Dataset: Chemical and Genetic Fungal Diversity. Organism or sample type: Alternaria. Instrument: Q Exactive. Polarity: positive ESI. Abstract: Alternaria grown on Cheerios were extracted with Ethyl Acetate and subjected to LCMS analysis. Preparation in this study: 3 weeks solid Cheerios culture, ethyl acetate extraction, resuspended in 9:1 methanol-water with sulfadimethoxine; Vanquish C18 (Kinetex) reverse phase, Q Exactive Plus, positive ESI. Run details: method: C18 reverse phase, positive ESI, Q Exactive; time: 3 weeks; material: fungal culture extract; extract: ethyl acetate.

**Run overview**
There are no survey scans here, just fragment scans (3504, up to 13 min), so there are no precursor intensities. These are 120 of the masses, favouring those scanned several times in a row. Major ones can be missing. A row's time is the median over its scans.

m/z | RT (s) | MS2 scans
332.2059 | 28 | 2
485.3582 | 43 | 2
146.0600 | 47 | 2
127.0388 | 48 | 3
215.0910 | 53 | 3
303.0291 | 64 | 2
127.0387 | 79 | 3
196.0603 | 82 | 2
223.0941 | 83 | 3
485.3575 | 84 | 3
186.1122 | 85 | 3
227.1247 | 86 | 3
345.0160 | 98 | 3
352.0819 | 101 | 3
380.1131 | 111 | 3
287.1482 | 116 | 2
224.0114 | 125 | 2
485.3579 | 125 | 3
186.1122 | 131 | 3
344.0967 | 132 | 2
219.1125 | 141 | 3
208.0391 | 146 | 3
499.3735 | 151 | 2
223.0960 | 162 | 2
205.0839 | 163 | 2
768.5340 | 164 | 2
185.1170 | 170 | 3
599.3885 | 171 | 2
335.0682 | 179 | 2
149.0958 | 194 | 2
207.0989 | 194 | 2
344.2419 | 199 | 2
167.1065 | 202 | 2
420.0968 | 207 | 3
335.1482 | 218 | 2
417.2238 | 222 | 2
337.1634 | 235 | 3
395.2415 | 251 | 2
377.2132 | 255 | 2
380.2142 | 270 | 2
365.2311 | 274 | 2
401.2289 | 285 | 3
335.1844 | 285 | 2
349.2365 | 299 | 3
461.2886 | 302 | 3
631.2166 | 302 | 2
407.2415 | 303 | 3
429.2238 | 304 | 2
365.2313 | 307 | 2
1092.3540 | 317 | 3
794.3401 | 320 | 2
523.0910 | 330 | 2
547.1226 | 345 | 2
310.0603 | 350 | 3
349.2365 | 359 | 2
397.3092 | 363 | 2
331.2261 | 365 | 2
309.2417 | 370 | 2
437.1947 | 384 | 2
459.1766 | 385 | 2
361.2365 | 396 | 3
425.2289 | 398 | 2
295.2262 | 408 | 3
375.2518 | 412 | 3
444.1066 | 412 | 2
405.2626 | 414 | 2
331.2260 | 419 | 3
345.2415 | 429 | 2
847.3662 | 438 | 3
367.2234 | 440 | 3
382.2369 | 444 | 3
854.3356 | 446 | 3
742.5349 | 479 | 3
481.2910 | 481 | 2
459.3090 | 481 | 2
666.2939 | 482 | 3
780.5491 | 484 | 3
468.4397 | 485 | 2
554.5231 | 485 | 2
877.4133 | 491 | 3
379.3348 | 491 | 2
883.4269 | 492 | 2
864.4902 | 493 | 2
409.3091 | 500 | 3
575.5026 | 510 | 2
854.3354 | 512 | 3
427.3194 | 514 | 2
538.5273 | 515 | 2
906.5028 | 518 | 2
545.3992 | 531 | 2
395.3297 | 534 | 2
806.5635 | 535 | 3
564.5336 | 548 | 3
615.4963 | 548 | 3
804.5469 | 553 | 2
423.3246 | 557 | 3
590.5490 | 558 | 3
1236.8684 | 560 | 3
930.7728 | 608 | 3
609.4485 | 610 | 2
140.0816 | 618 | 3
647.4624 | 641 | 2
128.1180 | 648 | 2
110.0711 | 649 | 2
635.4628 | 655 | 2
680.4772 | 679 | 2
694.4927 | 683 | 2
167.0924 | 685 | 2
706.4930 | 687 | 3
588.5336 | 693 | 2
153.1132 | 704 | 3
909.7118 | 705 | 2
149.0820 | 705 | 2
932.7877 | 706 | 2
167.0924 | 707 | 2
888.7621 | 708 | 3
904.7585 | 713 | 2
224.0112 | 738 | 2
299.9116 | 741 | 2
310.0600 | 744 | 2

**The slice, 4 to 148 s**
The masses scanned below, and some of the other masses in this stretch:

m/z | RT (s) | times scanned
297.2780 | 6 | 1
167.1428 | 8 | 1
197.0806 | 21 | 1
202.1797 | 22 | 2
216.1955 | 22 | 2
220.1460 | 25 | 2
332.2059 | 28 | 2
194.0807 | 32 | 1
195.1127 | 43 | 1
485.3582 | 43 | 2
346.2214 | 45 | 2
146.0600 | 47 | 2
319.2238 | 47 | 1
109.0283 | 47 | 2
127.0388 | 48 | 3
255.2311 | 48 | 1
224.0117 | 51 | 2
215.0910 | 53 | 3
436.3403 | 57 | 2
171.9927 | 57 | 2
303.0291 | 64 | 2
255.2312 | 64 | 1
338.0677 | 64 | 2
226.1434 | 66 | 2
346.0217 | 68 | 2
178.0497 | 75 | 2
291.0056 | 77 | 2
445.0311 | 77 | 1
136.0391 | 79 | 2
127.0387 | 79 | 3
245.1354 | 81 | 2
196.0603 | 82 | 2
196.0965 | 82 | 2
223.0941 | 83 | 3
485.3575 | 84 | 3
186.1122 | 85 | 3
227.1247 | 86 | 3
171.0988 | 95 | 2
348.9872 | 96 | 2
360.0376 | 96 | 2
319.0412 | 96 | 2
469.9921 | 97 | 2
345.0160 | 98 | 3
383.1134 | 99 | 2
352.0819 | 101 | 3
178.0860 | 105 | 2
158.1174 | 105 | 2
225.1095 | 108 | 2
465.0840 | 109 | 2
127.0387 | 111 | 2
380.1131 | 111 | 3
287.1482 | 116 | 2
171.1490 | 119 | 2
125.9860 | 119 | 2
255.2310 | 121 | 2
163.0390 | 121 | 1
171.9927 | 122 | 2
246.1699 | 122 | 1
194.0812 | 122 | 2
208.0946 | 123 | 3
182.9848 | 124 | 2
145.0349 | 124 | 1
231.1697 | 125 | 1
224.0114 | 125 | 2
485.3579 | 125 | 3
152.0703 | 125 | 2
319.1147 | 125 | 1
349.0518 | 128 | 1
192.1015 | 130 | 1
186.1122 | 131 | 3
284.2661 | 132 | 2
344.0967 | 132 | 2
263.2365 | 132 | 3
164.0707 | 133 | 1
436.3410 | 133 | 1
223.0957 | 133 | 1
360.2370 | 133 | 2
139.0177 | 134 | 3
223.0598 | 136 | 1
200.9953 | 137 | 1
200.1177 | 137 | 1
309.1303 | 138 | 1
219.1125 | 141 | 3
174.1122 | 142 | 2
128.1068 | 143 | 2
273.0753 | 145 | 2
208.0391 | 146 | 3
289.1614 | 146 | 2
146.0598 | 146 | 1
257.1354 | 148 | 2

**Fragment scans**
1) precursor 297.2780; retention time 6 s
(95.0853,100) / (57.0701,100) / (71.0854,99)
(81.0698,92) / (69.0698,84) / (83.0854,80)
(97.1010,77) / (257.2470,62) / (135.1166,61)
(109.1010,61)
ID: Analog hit: FA 18:1 | [M+H]+ | delta +14.0157 | +CH2. Likely C19H36O2, observed as [M+H]+. Probably one more CH2 (methylated form or homolog); the site is not known. The scaffold is a hypothesis.
Fragment ions: 57.0701 C4H9+ | 69.0698 C5H9+ | 71.0854 C5H11+ | 81.0698 C6H9+ | 83.0854 C6H11+ | 95.0853 C7H11+ | 97.1010 C7H13+ | 109.1010 C8H13+ | 135.1166 C10H15+

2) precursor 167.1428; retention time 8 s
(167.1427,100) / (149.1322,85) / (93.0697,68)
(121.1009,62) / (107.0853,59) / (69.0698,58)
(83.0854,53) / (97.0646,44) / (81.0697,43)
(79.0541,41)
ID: Precursor ion composition C11H19O+; no structure assigned.
Fragment ions: 69.0698 C5H9+ (loss of C6H10O) | 79.0541 C6H7+ (loss of C5H12O) | 81.0697 C6H9+ (loss of C5H10O) | 83.0854 C6H11+ (loss of C5H8O) | 93.0697 C7H9+ (loss of C4H10O) | 97.0646 C6H9O+ (loss of C5H10) | 107.0853 C8H11+ (loss of C3H8O) | 121.1009 C9H13+ (loss of C2H6O) | 149.1322 C11H17+ (loss of H2O) | 167.1427 precursor

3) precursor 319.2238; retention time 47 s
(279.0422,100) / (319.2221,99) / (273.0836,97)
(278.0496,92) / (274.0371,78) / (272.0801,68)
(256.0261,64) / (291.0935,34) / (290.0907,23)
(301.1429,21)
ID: Ion formula C18H32NaO3+; adduct and structure open. This ion alone may not settle the call. Much of the strong signal is not assigned to this ion.

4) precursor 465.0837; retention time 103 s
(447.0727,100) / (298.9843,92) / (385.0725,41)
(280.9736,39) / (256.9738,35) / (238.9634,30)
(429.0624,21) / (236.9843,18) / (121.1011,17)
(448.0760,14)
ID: Level 4: C21H21O10S+.
Fragment ions: 121.1011 C9H13+ | 256.9738 C9H5O7S+ | 298.9843 C11H7O8S+ | 385.0725 C20H17O6S+ (loss of CH4O4) | 429.0624 C21H17O8S+ (loss of 2 H2O) | 447.0727 C21H19O9S+ (loss of H2O)

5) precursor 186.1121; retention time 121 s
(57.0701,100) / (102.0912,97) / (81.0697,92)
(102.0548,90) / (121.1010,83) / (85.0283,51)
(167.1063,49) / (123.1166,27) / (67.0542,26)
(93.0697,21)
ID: Likely formula C9H15NO3 ([M+H]+, ion C9H16NO3+).
Chance of each structure for C9H15NO3 [M+H]+: CC(=O)CC(=O)NC(=O)CC(C)C (in silico), p=7% | 2-methyl-N-(3-oxobutanoyl)butanamide, CCC(C)C(=O)NC(=O)CC(C)=O, p=6% | N-(3-oxobutanoyl)pentanamide, CCCCC(=O)NC(=O)CC(C)=O, p=4% | something else, p=83%
Fragment ions: 57.0701 C4H9+ | 67.0542 C5H7+ | 81.0697 C6H9+ | 85.0283 C4H5O2+ | 93.0697 C7H9+ (loss of C2H7NO3) | 102.0548 C4H8NO2+ (loss of C5H8O) | 102.0912 C5H12NO+ (loss of C4H4O2)

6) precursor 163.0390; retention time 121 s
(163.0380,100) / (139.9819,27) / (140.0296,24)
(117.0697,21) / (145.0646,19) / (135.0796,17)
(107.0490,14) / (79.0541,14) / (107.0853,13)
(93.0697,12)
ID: Small ions: 107.0490 C7H7O+.

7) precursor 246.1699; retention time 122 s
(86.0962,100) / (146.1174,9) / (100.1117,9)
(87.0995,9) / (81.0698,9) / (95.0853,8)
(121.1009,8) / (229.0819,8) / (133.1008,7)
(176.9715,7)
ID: Tentative composition C12H24NO4+. Likely class: Carboxylic acids and derivatives.
Fragment ions: 81.0698 C6H9+ | 86.0962 C5H12N+ | 95.0853 C7H11+ | 100.1117 C6H14N+ | 121.1009 C9H13+ | 133.1008 C10H13+ | 146.1174 C7H16NO2+

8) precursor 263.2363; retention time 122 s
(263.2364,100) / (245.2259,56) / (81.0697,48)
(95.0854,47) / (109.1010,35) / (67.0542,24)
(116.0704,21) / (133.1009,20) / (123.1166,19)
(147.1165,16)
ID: Mass differences fit H2O to 245.2259. Small ions: 147.1165 C11H15+, 133.1009 C10H13+, 123.1166 C9H15+, 109.1010 C8H13+, 95.0854 C7H11+, 81.0697 C6H9+, 67.0542 C5H7+.

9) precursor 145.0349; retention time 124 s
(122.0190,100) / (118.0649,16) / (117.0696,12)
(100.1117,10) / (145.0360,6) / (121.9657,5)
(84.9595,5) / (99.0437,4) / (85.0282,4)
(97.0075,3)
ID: No confident match or formula.

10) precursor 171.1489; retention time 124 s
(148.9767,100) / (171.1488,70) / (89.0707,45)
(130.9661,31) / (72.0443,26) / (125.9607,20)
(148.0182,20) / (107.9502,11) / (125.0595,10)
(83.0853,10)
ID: Tentative composition C9H19N2O+. Much of the strong signal is not assigned to this ion.

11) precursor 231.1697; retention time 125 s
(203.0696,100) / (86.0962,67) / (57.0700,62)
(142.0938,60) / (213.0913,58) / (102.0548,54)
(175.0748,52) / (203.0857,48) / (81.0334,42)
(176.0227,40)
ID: Tentative composition C11H23N2O3+. This scan alone may not settle the call.

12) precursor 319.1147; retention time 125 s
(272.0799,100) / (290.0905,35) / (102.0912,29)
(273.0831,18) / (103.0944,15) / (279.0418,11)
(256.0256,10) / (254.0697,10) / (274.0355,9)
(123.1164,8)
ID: Small ions: 123.1164 C9H15+, 102.0912 C5H12NO+.

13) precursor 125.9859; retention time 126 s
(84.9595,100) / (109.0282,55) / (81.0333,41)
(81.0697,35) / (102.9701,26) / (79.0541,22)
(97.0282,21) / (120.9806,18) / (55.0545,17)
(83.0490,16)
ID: Not annotated.

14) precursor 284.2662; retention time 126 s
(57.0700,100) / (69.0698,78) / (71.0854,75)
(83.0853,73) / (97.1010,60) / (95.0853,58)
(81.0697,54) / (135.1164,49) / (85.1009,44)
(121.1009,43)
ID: Tentative composition C18H35O2+. What was isolated is the M+1 isotope of that ion.

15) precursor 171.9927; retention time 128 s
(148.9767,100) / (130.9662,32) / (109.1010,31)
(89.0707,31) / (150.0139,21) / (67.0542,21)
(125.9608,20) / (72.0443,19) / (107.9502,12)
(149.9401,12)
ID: Probably not a sample metabolite as such: iron adduct ion, FeC4H8N2O2+.

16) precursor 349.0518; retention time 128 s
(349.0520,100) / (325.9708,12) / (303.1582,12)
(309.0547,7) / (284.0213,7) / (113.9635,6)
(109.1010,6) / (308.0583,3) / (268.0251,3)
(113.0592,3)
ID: Tentative composition C14H14NaO9+. This ion alone may not settle the call.

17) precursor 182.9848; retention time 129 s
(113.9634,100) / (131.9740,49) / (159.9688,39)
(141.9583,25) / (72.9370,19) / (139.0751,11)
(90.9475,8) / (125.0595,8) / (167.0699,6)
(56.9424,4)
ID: Reads as inorganic or metal-containing ion.

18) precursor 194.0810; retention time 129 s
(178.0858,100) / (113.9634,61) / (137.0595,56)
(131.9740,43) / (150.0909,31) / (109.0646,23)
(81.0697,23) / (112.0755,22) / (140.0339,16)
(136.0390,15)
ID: Ion formula C10H12NO3+; adduct and structure open. This scan alone may not settle the call.
Fragment ions: 81.0697 C6H9+ | 109.0646 C7H9O+ (loss of C3H3NO2) | 112.0755 C6H10NO+ (loss of C4H2O2) | 136.0390 C7H6NO2+ (loss of C3H6O) | 137.0595 C8H9O2+ (loss of C2H3NO) | 140.0339 C6H6NO3+ (loss of C4H6) | 150.0909 C9H12NO+ (loss of CO2)

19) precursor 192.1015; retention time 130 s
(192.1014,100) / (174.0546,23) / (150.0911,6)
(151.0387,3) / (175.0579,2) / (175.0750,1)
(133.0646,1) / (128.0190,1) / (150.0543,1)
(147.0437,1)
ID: Ion formula C11H14NO2+; adduct and structure open. This scan alone may not settle the call.

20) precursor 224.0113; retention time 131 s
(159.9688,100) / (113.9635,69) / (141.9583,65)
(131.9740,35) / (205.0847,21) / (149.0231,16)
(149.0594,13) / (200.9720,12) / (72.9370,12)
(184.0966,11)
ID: Probably not a sample metabolite as such: iron adduct ion, FeC7H10N3O2+.

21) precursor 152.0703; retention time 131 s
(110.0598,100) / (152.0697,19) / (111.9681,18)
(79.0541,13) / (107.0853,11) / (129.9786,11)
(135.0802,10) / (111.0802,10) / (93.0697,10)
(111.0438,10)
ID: Likely formula C8H9NO2 ([M+H]+, ion C8H10NO2+).
Chance of each structure for C8H9NO2 [M+H]+: Acetaminophen, CC(=O)Nc1ccc(O)cc1, p=50% | 3-Acetamidophenol, CC(=O)Nc1cccc(O)c1, p=13% | N-(6-oxocyclohexa-1,4-dien-1-yl)acetamide, CC(=O)NC1=CCC=CC1=O, p=3% | something else, p=34%
Fragment ions: 79.0541 C6H7+ (loss of C2H3NO2) | 93.0697 C7H9+ (loss of CHNO2) | 110.0598 C6H8NO+ (loss of C2H2O) | 111.0438 C6H7O2+ (loss of C2H3N) | 152.0697 precursor

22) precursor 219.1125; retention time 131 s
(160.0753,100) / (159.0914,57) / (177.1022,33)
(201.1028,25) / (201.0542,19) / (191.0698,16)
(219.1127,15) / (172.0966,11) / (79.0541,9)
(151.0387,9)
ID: Likely formula C12H14N2O2 ([M+H]+, ion C12H15N2O2+). Likely class: Indoles and derivatives.
Fragment ions: 79.0541 C6H7+ | 159.0914 C10H11N2+ (loss of C2H4O2) | 160.0753 C10H10NO+ (loss of C2H5NO) | 177.1022 C10H13N2O+ (loss of C2H2O) | 201.1028 C12H13N2O+ (loss of H2O) | 219.1127 precursor

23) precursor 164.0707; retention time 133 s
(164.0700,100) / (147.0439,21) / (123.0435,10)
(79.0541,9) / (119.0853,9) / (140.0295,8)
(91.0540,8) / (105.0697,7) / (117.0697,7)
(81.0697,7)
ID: Tentative composition C9H10NO2+.
Fragment ions: 79.0541 C6H7+ (loss of C3H3NO2) | 81.0697 C6H9+ (loss of C3HNO2) | 91.0540 C7H7+ (loss of C2H3NO2) | 105.0697 C8H9+ (loss of CHNO2) | 123.0435 C7H7O2+ (loss of C2H3N) | 147.0439 C9H7O2+ (loss of NH3) | 164.0700 precursor

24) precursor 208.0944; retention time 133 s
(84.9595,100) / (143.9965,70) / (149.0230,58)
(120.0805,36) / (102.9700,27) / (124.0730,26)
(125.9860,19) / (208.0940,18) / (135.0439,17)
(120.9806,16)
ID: Tentative composition C9H15NNaO3+. This ion alone may not settle the call. Much of the strong signal is not assigned to this ion.

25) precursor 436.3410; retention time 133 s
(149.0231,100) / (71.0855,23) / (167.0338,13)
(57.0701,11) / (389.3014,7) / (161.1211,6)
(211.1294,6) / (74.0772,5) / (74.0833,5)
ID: Likely formula C26H42O4 ([M+NH4]+, ion C26H46NO4+). Likely class: Benzene and substituted derivatives.
Chance of each structure for C26H42O4 [M+NH4]+: Dinonyl phthalate, CCCCCCCCCOC(=O)c1ccccc1C(=O)OCCCCCCCCC, p=11% | Octyl decyl phthalate, CCCCCCCCCCOC(=O)c1ccccc1C(=O)OCCCCCCCC, p=5% | 1-O-heptyl 2-O-undecyl benzene-1,2-dicarboxylate, CCCCCCCCCCCOC(=O)c1ccccc1C(=O)OCCCCCCC, p=4% | bis(2-ethylheptyl) benzene-1,2-dicarboxylate, CCCCCC(CC)COC(=O)c1ccccc1C(=O)OCC(CC)CCCCC, p=3% | something else, p=77%
Fragment ions: 57.0701 C4H9+ | 71.0855 C5H11+ | 149.0231 C8H5O3+ | 167.0338 C8H7O4+

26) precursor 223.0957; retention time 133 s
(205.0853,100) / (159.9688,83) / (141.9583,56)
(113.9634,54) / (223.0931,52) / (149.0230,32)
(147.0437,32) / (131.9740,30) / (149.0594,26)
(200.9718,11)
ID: Likely formula C12H14O4 ([M+H]+, ion C12H15O4+).

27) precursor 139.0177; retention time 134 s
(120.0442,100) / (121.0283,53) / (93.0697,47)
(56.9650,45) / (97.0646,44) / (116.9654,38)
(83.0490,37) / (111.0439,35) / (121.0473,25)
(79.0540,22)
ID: No annotation.

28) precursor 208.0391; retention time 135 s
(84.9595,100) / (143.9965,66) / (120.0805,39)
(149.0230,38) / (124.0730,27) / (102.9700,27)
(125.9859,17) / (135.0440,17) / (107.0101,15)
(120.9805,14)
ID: Reads as inorganic or metal-containing ion. This scan alone may not settle the call.

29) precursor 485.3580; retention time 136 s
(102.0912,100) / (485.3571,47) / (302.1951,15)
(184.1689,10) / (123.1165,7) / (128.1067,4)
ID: [M+H]+ of C26H48N2O6, probably CC1(C)CC(OC(=O)CCC(=O)OC2CC(C)(C)N(CCO)C(C)(C)C2)CC(C)(C)N1CCO. Likely class: Piperidines.
Chance of each structure for C26H48N2O6 [M+H]+: CC1(C)CC(OC(=O)CCC(=O)OC2CC(C)(C)N(CCO)C(C)(C)C2)CC(C)(C)N1CCO, p=72% | CCON1C(C)(C)CC(OC(=O)CCC(=O)OC2CC(C)(C)N(OCC)C(C)(C)C2)CC1(C)C, p=4% | something else, p=24%
Fragment ions: 102.0912 C5H12NO+ | 123.1165 C9H15+ | 184.1689 C11H22NO+ (piece *C1CC(C)(C)N(CCO)C(C)(C)C1) | 302.1951 C15H28NO5+ (piece *OC(=O)CCC(=O)OC1CC(C)(C)N(CCO)C(C)(C)C1) | 485.3571 precursor

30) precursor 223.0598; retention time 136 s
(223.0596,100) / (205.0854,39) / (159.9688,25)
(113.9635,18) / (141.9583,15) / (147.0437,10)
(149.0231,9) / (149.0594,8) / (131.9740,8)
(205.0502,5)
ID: Likely formula C11H10O5 ([M+H]+, ion C11H11O5+).

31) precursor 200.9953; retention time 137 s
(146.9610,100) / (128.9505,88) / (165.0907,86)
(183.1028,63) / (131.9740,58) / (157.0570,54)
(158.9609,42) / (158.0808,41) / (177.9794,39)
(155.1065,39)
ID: Probably not a sample metabolite as such: iron adduct ion, FeC5H9N2O3+.

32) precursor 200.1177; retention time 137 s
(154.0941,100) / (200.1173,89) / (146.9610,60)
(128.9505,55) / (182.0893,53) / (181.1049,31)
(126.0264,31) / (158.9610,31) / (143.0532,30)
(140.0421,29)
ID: No confident match or formula.

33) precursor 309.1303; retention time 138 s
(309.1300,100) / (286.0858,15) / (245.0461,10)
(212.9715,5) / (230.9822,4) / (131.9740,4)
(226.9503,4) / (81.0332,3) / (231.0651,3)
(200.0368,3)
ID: Ion formula C14H22NaO6+; adduct and structure open. This scan alone may not settle the call.

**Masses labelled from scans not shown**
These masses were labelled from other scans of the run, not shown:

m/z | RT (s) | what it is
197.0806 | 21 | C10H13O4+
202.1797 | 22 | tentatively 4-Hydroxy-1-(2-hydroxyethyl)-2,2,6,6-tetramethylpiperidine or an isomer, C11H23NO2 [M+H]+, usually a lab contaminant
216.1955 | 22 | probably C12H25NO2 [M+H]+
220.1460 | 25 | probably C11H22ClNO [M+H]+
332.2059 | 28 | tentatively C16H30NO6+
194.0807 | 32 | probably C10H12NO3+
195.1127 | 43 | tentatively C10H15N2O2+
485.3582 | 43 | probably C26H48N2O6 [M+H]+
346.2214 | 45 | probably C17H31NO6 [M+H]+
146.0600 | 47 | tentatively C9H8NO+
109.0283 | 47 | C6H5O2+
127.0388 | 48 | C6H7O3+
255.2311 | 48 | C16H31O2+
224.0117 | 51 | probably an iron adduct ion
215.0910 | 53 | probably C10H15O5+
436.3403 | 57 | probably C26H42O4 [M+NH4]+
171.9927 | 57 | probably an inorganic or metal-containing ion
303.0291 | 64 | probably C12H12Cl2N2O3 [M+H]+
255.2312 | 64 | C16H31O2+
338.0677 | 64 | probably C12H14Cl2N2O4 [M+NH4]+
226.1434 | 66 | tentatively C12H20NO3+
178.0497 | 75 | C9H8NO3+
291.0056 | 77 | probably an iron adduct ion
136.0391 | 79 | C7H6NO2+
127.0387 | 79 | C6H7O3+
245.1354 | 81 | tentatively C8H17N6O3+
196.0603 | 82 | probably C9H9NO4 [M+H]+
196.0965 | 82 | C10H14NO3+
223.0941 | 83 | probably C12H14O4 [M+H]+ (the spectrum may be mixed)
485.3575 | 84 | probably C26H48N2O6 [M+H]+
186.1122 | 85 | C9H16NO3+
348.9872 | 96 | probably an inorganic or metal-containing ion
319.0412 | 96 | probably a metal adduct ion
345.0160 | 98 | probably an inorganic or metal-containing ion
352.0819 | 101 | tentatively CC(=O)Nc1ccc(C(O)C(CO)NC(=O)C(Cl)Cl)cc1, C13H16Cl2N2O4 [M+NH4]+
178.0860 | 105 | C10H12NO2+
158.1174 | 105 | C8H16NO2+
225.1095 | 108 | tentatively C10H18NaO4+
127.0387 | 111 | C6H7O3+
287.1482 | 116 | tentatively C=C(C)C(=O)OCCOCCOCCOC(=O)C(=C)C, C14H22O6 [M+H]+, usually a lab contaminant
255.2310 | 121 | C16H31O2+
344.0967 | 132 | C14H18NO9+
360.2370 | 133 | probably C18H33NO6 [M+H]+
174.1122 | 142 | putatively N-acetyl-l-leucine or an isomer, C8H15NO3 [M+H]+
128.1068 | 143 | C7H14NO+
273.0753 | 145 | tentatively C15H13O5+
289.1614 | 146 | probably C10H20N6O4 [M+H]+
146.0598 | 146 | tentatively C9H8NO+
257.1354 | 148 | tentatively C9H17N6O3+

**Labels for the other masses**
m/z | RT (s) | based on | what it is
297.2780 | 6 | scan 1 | probably C19H36O2 [M+H]+
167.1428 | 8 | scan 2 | C11H19O+
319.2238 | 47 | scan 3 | probably C18H32NaO3+ (the spectrum may be mixed)
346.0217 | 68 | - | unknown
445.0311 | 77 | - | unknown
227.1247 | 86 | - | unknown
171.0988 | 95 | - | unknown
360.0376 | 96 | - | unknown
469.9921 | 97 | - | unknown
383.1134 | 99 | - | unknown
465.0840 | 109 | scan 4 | C21H21O10S+
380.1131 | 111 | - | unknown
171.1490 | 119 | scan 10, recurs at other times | tentatively C9H19N2O+ (the spectrum may be mixed) (perhaps background, or a peak's tail)
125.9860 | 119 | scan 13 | unknown
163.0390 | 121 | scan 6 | unknown
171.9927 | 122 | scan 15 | probably an iron adduct ion
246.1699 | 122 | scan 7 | tentatively C12H24NO4+
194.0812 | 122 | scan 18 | probably C10H12NO3+
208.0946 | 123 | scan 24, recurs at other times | tentatively C9H15NNaO3+ (the spectrum may be mixed) (perhaps background, or a peak's tail)
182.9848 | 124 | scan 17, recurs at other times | probably an inorganic or metal-containing ion (perhaps background, or a peak's tail)
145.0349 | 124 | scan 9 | unknown
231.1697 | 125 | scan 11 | tentatively C11H23N2O3+
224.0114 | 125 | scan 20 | probably an iron adduct ion
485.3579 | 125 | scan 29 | likely CC1(C)CC(OC(=O)CCC(=O)OC2CC(C)(C)N(CCO)C(C)(C)C2)CC(C)(C)N1CCO, C26H48N2O6 [M+H]+, usually a lab contaminant
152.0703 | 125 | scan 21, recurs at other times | probably C8H9NO2 [M+H]+ (perhaps background, or a peak's tail)
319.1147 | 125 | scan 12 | unknown
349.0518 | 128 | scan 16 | tentatively C14H14NaO9+
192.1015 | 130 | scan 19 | probably C11H14NO2+
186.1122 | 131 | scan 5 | probably C9H15NO3 [M+H]+
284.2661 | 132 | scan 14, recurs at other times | perhaps an isotope peak of C18H35O2+ (perhaps background, or a peak's tail)
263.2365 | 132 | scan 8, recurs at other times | unknown (perhaps background, or a peak's tail)
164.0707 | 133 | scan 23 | tentatively C9H10NO2+
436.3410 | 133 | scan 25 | probably C26H42O4 [M+NH4]+
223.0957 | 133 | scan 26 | probably C12H14O4 [M+H]+
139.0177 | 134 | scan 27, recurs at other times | unknown (perhaps background, or a peak's tail)
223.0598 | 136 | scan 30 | probably C11H10O5 [M+H]+
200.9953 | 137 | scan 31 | probably an iron adduct ion
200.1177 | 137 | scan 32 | unknown
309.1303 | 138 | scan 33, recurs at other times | probably C14H22NaO6+ (perhaps background, or a peak's tail)
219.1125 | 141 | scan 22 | probably C12H14N2O2 [M+H]+
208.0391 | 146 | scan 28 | probably an inorganic or metal-containing ion